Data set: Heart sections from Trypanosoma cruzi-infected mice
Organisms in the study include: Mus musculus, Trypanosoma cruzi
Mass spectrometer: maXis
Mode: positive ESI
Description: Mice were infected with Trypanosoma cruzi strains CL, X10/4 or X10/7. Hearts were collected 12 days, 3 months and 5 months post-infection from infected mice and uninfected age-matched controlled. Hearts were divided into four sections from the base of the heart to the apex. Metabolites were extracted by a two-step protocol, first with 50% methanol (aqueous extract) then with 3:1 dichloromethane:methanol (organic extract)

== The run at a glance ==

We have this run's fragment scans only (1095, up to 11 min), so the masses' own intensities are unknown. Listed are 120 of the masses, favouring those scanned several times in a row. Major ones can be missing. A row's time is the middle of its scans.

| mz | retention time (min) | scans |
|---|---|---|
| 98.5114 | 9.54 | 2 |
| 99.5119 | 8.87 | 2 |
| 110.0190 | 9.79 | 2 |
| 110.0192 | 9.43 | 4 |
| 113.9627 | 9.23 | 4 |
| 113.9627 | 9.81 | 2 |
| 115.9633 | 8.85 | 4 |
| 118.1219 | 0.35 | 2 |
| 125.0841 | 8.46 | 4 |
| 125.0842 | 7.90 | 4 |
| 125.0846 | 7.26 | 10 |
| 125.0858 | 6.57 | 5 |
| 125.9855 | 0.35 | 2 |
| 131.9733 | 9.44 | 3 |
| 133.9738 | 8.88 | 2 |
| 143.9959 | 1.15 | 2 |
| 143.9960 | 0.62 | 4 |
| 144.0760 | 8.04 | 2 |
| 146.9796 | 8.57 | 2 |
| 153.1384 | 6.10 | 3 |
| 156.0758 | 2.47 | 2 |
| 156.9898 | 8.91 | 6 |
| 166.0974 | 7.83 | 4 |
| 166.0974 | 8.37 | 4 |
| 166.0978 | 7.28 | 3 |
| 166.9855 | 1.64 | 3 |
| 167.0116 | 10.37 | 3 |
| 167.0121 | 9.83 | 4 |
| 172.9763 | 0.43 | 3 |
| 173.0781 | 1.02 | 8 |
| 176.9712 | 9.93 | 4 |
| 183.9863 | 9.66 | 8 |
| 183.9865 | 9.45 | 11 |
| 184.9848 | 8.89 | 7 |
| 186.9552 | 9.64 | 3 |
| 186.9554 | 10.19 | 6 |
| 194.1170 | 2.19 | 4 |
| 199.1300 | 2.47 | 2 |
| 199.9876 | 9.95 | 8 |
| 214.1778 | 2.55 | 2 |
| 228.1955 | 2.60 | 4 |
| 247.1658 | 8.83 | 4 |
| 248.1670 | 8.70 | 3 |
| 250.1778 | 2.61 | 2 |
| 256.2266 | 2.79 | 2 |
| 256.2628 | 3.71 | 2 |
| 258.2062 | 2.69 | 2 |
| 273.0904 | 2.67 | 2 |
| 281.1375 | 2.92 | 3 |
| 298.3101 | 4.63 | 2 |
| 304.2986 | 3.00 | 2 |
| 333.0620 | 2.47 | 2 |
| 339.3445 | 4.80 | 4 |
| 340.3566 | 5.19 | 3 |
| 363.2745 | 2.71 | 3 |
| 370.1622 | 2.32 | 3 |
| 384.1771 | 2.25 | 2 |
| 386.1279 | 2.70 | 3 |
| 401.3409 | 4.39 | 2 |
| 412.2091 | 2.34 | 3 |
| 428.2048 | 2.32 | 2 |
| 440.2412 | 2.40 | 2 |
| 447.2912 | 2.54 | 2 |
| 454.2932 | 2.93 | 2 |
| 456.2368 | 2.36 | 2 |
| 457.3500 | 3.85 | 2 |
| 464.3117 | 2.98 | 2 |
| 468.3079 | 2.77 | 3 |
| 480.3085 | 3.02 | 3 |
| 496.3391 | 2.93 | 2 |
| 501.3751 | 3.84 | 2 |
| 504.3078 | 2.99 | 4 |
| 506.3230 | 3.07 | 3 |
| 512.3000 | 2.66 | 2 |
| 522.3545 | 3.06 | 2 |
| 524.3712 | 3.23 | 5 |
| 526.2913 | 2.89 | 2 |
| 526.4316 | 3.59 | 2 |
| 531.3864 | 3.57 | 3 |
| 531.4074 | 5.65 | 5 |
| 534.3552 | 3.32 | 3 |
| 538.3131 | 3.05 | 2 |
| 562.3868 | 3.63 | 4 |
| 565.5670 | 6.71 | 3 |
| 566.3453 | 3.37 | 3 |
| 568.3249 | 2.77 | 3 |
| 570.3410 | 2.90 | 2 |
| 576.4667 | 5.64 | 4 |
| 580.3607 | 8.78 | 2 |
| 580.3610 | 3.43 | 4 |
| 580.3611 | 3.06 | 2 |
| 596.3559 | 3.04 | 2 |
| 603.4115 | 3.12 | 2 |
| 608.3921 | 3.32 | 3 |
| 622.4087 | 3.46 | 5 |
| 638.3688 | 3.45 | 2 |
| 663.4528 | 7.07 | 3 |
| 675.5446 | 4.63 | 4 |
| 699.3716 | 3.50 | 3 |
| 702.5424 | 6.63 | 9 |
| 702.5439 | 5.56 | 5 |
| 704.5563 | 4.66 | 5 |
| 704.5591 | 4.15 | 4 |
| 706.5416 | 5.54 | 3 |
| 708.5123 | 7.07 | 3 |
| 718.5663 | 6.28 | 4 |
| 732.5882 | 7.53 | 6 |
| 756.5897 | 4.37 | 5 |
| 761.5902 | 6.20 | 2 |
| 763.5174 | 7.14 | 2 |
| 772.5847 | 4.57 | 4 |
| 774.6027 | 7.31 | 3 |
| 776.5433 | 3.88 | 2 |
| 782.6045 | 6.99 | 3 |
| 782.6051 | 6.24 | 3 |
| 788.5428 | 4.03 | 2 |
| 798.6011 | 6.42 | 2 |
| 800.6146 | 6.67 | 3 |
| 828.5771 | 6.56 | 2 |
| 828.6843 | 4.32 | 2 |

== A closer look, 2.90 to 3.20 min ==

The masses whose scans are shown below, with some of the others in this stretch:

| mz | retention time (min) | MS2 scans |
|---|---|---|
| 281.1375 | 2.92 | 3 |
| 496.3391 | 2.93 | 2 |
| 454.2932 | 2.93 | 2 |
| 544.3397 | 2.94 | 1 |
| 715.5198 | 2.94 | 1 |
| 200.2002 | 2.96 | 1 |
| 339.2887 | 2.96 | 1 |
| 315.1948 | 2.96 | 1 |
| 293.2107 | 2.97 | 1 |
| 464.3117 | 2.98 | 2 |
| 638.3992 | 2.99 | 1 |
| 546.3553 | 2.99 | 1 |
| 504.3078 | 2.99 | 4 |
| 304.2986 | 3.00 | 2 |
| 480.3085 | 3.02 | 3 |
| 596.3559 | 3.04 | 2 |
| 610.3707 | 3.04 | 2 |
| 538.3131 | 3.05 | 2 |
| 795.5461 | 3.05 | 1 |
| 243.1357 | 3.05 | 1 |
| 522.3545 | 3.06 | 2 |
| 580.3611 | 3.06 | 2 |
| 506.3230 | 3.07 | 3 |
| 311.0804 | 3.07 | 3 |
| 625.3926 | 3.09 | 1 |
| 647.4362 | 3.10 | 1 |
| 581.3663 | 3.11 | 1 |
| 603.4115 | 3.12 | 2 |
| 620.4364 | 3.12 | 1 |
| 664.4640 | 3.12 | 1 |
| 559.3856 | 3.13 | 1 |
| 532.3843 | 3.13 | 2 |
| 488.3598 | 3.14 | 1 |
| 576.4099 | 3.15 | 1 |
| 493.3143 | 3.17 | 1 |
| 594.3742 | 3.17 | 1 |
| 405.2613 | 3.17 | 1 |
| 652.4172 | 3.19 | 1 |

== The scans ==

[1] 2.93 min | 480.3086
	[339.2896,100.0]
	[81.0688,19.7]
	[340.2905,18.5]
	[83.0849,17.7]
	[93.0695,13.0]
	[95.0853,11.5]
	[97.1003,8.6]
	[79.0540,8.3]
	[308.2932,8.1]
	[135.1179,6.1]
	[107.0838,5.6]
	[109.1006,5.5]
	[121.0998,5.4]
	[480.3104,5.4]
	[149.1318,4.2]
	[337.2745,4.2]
Lipid: LPE 18:1 (C23H46NO7P, [M+H]+).
Peak formulas, by exact mass: 79.0540 = C6H7+ | 81.0688 = C6H9+ | 83.0849 = C6H11+ | 93.0695 = C7H9+ | 95.0853 = C7H11+ | 97.1003 = C7H13+ | 107.0838 = C8H11+ | 109.1006 = C8H13+ | 121.0998 = C9H13+ | 149.1318 = C11H17+ | 308.2932 = C20H38NO+ | 337.2745 = C21H37O3+ | 339.2896 = C21H39O3+ | 480.3104 = C23H47NO7P+ (precursor)

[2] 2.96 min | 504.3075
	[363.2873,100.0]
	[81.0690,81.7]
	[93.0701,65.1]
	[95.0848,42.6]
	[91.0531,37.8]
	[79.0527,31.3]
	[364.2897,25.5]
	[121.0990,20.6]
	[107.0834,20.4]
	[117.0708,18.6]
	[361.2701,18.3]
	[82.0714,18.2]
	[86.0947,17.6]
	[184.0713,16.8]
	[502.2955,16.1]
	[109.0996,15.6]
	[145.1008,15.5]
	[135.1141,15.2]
Ion formula C25H47NO7P+; adduct and structure open. Estimated probability 0.93. Likely class: Glycerophospholipids. A better scan would help confirm this.
Peak formulas, by exact mass: 79.0527 = C6H7+ | 81.0690 = C6H9+ | 86.0947 = C5H12N+ | 91.0531 = C7H7+ | 93.0701 = C7H9+ | 95.0848 = C7H11+ | 107.0834 = C8H11+ | 109.0996 = C8H13+ | 117.0708 = C9H9+ | 121.0990 = C9H13+ | 145.1008 = C11H13+ | 361.2701 = C23H37O3+ | 363.2873 = C23H39O3+

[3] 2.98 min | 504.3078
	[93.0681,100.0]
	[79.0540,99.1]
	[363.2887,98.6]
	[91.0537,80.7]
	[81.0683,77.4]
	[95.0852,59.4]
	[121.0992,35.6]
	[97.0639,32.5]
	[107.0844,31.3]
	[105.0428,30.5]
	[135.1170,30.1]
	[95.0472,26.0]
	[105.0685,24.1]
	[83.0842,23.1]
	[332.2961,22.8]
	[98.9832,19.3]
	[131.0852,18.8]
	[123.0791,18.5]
Fragments are those of a lysophosphatidylethanolamine. Mass fits LPE 20:3, C25H46NO7P, as [M+H]+.
Peak formulas, by exact mass: 79.0540 = C6H7+ | 81.0683 = C6H9+ | 83.0842 = C6H11+ | 91.0537 = C7H7+ | 93.0681 = C7H9+ | 95.0472 = C6H7O+ | 95.0852 = C7H11+ | 97.0639 = C6H9O+ | 98.9832 = H4O4P+ | 105.0685 = C8H9+ | 107.0844 = C8H11+ | 121.0992 = C9H13+ | 123.0791 = C8H11O+ | 131.0852 = C10H11+ | 135.1170 = C10H15+ | 332.2961 = C22H38NO+ | 363.2887 = C23H39O3+

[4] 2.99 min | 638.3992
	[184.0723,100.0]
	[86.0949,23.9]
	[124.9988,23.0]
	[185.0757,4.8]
Tentatively the lipid PC 23:1;O2 (C31H60NO10P, [M+H]+). Estimated probability 0.63.
Peak formulas, by exact mass: 86.0949 = C5H12N+

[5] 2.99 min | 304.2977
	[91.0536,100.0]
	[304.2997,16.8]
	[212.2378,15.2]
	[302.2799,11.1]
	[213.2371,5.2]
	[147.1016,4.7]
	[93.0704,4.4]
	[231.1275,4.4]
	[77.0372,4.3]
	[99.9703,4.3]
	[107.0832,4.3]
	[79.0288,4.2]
Likely Benzododecinium, CCCCCCCCCCCC[N+](C)(C)Cc1ccccc1 or a close isomer (C21H38N, [M]+). A better scan would help confirm this. Estimated probability 0.87.
Peak formulas, by exact mass: 77.0372 = C6H5+ | 91.0536 = C7H7+ | 93.0704 = C7H9+ | 212.2378 = C14H30N+ | 304.2997 = C21H38N+ (precursor)

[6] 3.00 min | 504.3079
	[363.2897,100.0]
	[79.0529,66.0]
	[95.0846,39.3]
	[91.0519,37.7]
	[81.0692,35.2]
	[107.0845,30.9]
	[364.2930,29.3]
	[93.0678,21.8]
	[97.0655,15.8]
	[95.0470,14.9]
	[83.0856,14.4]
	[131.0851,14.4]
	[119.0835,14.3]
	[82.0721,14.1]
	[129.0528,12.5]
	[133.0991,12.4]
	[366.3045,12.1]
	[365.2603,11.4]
Tentative composition C25H47NO7P+. Estimated probability 0.58. Likely class: Glycerophospholipids.
Peak formulas, by exact mass: 79.0529 = C6H7+ | 81.0692 = C6H9+ | 83.0856 = C6H11+ | 93.0678 = C7H9+ | 95.0470 = C6H7O+ | 95.0846 = C7H11+ | 97.0655 = C6H9O+ | 107.0845 = C8H11+ | 119.0835 = C9H11+ | 129.0528 = C6H9O3+ | 131.0851 = C10H11+ | 133.0991 = C10H13+ | 363.2897 = C23H39O3+

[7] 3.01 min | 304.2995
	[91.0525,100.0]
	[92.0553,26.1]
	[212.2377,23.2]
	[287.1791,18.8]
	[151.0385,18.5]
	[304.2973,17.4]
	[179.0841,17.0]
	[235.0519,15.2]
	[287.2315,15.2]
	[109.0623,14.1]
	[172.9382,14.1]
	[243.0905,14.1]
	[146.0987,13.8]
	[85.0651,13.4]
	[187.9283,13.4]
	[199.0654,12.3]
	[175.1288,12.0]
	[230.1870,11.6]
Tentative composition C21H38N+. Much of the strong signal is not assigned to this ion.

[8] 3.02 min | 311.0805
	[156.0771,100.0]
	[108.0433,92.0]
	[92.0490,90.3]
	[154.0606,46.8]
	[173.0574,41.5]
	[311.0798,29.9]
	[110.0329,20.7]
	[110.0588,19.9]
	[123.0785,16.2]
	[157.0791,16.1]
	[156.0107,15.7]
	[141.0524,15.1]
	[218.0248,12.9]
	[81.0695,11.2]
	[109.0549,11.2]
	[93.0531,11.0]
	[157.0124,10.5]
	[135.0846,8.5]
Tentative: Sulfadimethoxine (C12H14N4O4S, [M+H]+), c1(OC)cc(NS(=O)(=O)c2ccc(N)cc2)nc(OC)n1, or a close isomer. Class: Benzene and substituted derivatives.
Peak formulas, by exact mass: 92.0490 = C6H6N+ | 108.0433 = C6H6NO+ | 154.0606 = C6H8N3O2+ | 156.0107 = C6H6NO2S+ | 218.0248 = C11H8NO2S+ | 311.0798 = C12H15N4O4S+ (precursor)

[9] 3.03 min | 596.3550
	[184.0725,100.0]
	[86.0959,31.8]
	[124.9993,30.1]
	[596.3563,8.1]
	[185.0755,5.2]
Probably PC 20:1;O2, C28H54NO10P, as [M+H]+. Estimated probability 0.77.
Peak formulas, by exact mass: 86.0959 = C5H12N+ | 596.3563 = C28H55NO10P+ (precursor)

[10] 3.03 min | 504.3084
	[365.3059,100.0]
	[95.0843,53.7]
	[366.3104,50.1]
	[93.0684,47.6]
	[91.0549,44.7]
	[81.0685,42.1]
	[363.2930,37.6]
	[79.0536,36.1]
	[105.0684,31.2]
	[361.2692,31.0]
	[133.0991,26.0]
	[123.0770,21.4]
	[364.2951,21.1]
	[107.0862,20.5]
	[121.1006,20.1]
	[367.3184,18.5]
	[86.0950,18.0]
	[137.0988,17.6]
Probably LPE 20:3, C25H46NO7P, as [M+H]+. A better scan would help confirm this. Estimated probability 0.72.
Peak formulas, by exact mass: 79.0536 = C6H7+ | 81.0685 = C6H9+ | 86.0950 = C5H12N+ | 91.0549 = C7H7+ | 93.0684 = C7H9+ | 95.0843 = C7H11+ | 105.0684 = C8H9+ | 107.0862 = C8H11+ | 121.1006 = C9H13+ | 133.0991 = C10H13+ | 361.2692 = C23H37O3+ | 364.2951 = C19H43NO3P+ | 365.3059 = C23H41O3+ | 367.3184 = C23H43O3+

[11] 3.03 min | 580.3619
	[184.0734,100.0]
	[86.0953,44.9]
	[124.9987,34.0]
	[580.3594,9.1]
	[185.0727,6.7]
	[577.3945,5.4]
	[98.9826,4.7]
Ion C28H55NO9P+, likely [M+H]+ of C28H54NO9P; structure open. Estimated probability 0.92. Likely class: Glycerophospholipids.
Peak formulas, by exact mass: 86.0953 = C5H12N+ | 98.9826 = H4O4P+ | 580.3594 = C28H55NO9P+ (precursor)

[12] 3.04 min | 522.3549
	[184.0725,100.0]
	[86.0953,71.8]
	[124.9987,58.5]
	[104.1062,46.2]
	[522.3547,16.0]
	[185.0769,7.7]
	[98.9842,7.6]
lysophosphatidylcholine; LPC 18:1; C26H52NO7P; [M+H]+. Double-bond position and branching are not determined.
Peak formulas, by exact mass: 86.0953 = C5H12N+ | 98.9842 = H4O4P+ | 104.1062 = C5H14NO+ | 522.3547 = C26H53NO7P+ (precursor)

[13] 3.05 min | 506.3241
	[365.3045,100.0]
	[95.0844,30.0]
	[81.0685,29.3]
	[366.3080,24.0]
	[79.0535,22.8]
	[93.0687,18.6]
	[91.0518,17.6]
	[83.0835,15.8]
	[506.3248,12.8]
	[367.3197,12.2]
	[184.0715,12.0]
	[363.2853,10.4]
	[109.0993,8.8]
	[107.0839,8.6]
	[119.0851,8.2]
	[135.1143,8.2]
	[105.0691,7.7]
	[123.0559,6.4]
Tentative composition C25H49NO7P+. Estimated probability 0.63. Likely class: Glycerophospholipids.
Peak formulas, by exact mass: 79.0535 = C6H7+ | 81.0685 = C6H9+ | 83.0835 = C6H11+ | 93.0687 = C7H9+ | 95.0844 = C7H11+ | 105.0691 = C8H9+ | 107.0839 = C8H11+ | 109.0993 = C8H13+ | 119.0851 = C9H11+ | 363.2853 = C23H39O3+ | 365.3045 = C23H41O3+ | 367.3197 = C23H43O3+ | 506.3248 = C25H49NO7P+ (precursor)

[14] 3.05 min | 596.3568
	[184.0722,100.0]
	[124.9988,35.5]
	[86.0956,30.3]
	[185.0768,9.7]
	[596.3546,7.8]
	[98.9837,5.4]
Probably PC 20:1;O2, C28H54NO10P, as [M+H]+. Estimated probability 0.75.
Peak formulas, by exact mass: 86.0956 = C5H12N+ | 98.9837 = H4O4P+ | 596.3546 = C28H55NO10P+ (precursor)

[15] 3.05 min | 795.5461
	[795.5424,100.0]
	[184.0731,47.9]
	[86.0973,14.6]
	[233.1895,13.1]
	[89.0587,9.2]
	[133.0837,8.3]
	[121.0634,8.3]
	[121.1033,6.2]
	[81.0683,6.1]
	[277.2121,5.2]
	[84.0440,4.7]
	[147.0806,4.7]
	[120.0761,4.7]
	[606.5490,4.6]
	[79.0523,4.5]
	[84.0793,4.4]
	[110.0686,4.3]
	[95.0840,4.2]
Low-mass fragments fit 89.0587 C4H9O2+, 86.0973 C5H12N+, 84.0793 C5H10N+, 84.0440 C4H6NO+.

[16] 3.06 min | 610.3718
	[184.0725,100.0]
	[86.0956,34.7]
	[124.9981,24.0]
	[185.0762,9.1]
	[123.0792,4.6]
Tentatively the lipid PC 21:1;O2 (C29H56NO10P, [M+H]+). Estimated probability 0.93.
Peak formulas, by exact mass: 86.0956 = C5H12N+ | 123.0792 = C8H11O+

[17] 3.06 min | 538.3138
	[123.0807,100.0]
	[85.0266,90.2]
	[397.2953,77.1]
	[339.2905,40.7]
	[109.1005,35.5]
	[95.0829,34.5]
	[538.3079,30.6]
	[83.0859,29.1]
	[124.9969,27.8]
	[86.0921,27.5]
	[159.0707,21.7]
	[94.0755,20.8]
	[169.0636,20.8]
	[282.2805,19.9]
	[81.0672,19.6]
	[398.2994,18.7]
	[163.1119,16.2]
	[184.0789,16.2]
Tentative composition C25H49NO9P+. A better scan would help confirm this. Estimated probability 0.80.
Peak formulas, by exact mass: 83.0859 = C6H11+ | 85.0266 = C4H5O2+ | 109.1005 = C8H13+ | 123.0807 = C8H11O+ | 163.1119 = C11H15O+ | 169.0636 = C12H9O+ | 397.2953 = C23H41O5+ | 538.3079 = C25H49NO9P+ (precursor)

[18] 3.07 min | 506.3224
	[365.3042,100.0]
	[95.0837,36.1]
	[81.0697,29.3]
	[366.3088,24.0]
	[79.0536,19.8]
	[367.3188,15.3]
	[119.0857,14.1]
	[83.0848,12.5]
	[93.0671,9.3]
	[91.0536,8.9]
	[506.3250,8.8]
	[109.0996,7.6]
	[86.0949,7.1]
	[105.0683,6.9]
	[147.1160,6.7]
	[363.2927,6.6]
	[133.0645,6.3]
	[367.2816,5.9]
Ion formula C25H49NO7P+; adduct and structure open. Estimated probability 1.00. Likely class: Glycerophospholipids.
Peak formulas, by exact mass: 79.0536 = C6H7+ | 81.0697 = C6H9+ | 83.0848 = C6H11+ | 86.0949 = C5H12N+ | 91.0536 = C7H7+ | 95.0837 = C7H11+ | 105.0683 = C8H9+ | 109.0996 = C8H13+ | 119.0857 = C9H11+ | 133.0645 = C9H9O+ | 147.1160 = C11H15+ | 365.3042 = C23H41O3+ | 367.2816 = C22H39O4+ | 367.3188 = C23H43O3+ | 506.3250 = C25H49NO7P+ (precursor)

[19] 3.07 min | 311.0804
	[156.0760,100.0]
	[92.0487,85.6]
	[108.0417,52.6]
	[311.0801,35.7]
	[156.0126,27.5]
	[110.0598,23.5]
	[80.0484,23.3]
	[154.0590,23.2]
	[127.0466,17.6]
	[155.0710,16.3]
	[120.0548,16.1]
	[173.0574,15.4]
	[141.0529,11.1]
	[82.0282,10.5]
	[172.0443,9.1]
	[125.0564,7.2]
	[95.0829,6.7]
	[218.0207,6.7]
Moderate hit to Sulfadimethoxine, COc1cc(NS(=O)(=O)c2ccc(N)cc2)nc(OC)n1; C12H14N4O4S as [M+H]+. The formula is firmer than the structure. Compound class: Benzenoids > Benzene and substituted derivatives.
Peak formulas, by exact mass: 80.0484 = C5H6N+ | 82.0282 = C4H4NO+ | 92.0487 = C6H6N+ | 110.0598 = C6H8NO+ | 120.0548 = C6H6N3+ | 125.0564 = C2H9N2O4+ | 141.0529 = C7H9O3+ | 154.0590 = C6H8N3O2+ | 155.0710 = C8H11O3+ | 156.0760 = C6H10N3O2+ | 218.0207 = C6H8N3O4S+ | 311.0801 = C12H15N4O4S+ (precursor)

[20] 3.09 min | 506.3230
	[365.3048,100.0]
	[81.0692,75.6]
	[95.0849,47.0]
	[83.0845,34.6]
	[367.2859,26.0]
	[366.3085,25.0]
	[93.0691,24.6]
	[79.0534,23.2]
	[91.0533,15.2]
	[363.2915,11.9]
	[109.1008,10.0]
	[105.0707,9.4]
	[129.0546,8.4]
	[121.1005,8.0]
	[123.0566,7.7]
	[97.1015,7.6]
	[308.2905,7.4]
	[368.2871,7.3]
Tentative composition C25H49NO7P+. Estimated probability 0.83. Likely class: Glycerophospholipids.
Peak formulas, by exact mass: 79.0534 = C6H7+ | 81.0692 = C6H9+ | 83.0845 = C6H11+ | 91.0533 = C7H7+ | 93.0691 = C7H9+ | 95.0849 = C7H11+ | 97.1015 = C7H13+ | 105.0707 = C8H9+ | 109.1008 = C8H13+ | 121.1005 = C9H13+ | 129.0546 = C6H9O3+ | 308.2905 = C20H38NO+ | 365.3048 = C23H41O3+ | 367.2859 = C22H39O4+

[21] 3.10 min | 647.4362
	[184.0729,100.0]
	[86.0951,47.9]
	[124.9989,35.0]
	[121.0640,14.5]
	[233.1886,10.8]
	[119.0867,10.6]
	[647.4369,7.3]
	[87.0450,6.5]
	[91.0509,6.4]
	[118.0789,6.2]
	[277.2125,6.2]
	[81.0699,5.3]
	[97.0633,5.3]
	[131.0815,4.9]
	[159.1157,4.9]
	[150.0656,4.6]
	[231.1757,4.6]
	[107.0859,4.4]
Low-mass fragments fit 87.0450 C4H7O2+, 86.0951 C5H12N+, 81.0699 C6H9+.

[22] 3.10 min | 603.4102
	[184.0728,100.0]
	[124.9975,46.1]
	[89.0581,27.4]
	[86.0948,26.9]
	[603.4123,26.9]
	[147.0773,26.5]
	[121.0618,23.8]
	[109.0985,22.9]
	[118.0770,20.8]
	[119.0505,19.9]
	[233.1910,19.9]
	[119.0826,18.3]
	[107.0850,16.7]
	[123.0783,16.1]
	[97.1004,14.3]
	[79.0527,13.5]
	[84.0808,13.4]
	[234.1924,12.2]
Low-mass fragments fit 107.0850 C8H11+, 97.1004 C7H13+, 89.0581 C4H9O2+, 86.0948 C5H12N+, 84.0808 C5H10N+.

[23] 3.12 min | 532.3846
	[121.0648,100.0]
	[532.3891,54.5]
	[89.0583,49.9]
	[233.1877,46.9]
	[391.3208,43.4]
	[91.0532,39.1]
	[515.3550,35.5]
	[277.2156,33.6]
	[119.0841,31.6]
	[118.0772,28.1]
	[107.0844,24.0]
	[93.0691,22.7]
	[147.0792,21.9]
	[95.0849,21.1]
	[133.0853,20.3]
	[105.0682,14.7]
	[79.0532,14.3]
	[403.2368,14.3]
Mass differences fit NH3 to 515.3550. Low-mass fragments fit 89.0583 C4H9O2+.

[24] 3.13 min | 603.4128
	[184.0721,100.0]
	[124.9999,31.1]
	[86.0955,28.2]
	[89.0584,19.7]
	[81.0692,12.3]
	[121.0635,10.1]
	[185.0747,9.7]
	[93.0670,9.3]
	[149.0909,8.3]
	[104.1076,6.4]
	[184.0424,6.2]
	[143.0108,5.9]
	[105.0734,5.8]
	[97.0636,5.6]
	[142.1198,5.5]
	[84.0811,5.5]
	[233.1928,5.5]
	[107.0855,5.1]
Low-mass fragments fit 107.0855 C8H11+, 104.1076 C5H14NO+, 89.0584 C4H9O2+, 86.0955 C5H12N+, 84.0811 C5H10N+.

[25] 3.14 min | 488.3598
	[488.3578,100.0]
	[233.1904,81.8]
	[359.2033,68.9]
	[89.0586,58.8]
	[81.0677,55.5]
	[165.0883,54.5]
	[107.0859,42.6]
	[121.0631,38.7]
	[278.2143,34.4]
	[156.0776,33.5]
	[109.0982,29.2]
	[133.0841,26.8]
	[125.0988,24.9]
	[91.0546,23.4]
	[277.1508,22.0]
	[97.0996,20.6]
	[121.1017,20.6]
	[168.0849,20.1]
Low-mass fragments fit 121.1017 C9H13+, 107.0859 C8H11+, 97.0996 C7H13+, 91.0546 C7H7+, 89.0586 C4H9O2+.

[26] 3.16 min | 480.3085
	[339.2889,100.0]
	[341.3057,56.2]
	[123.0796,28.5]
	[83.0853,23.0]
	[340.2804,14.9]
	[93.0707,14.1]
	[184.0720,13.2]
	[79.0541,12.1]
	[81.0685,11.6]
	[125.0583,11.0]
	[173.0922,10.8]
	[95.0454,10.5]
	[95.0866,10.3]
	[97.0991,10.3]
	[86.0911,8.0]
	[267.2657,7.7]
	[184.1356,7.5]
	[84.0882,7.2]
Tentative composition C23H47NO7P+. Estimated probability 0.65.
Peak formulas, by exact mass: 79.0541 = C6H7+ | 81.0685 = C6H9+ | 83.0853 = C6H11+ | 93.0707 = C7H9+ | 97.0991 = C7H13+ | 123.0796 = C8H11O+ | 125.0583 = C7H9O2+ | 267.2657 = C18H35O+ | 339.2889 = C21H39O3+ | 340.2804 = C20H38NO3+ | 341.3057 = C21H41O3+

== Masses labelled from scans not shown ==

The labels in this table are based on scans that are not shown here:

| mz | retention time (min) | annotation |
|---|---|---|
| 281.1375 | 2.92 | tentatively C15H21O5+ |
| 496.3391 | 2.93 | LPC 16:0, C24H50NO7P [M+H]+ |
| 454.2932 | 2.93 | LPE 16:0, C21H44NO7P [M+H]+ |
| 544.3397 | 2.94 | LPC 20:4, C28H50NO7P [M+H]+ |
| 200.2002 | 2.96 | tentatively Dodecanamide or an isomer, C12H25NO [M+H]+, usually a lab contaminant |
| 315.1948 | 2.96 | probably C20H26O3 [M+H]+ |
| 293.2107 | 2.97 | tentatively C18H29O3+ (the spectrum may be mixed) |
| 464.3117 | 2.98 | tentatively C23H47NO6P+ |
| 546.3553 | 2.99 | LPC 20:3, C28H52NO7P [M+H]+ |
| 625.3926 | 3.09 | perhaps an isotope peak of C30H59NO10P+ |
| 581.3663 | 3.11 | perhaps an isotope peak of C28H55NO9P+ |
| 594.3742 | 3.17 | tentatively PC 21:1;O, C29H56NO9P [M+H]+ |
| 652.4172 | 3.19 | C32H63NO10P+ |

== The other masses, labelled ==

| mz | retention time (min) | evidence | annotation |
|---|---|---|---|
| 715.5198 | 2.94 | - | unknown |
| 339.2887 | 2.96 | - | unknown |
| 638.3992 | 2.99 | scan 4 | tentatively PC 23:1;O2, C31H60NO10P [M+H]+ |
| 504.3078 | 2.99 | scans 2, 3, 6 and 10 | LPE 20:3, C25H46NO7P [M+H]+ |
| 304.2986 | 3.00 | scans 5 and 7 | likely Benzododecinium or an isomer, C21H38N [M]+, usually a lab contaminant |
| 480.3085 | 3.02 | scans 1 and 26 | LPE 18:1, C23H46NO7P [M+H]+ |
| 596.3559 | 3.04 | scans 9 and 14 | likely PC 20:1;O2, C28H54NO10P [M+H]+ |
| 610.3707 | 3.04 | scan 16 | tentatively PC 21:1;O2, C29H56NO10P [M+H]+ |
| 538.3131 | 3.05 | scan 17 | tentatively C25H49NO9P+ |
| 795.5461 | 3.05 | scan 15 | unknown |
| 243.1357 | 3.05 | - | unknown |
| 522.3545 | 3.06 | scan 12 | LPC 18:1, C26H52NO7P [M+H]+ |
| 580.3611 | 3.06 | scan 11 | probably C28H54NO9P [M+H]+ |
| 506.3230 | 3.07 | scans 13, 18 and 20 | tentatively C25H49NO7P+ |
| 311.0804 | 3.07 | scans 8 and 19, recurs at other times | tentatively Sulfadimethoxine or an isomer, C12H14N4O4S [M+H]+, often an added standard (perhaps background, or a peak's tail) |
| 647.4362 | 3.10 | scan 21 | unknown |
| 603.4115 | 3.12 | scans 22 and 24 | unknown |
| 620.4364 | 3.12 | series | likely a PEG-type polymer or detergent, in a series 44.026 Da apart in neutral mass |
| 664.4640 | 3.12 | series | likely a PEG-type polymer or detergent, in a series 44.026 Da apart in neutral mass |
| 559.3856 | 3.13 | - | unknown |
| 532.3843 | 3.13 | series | likely a PEG-type polymer or detergent, in a series 44.026 Da apart in neutral mass |
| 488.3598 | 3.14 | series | likely a PEG-type polymer or detergent, in a series 44.026 Da apart in neutral mass |
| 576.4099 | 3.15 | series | likely a PEG-type polymer or detergent, in a series 44.026 Da apart in neutral mass |
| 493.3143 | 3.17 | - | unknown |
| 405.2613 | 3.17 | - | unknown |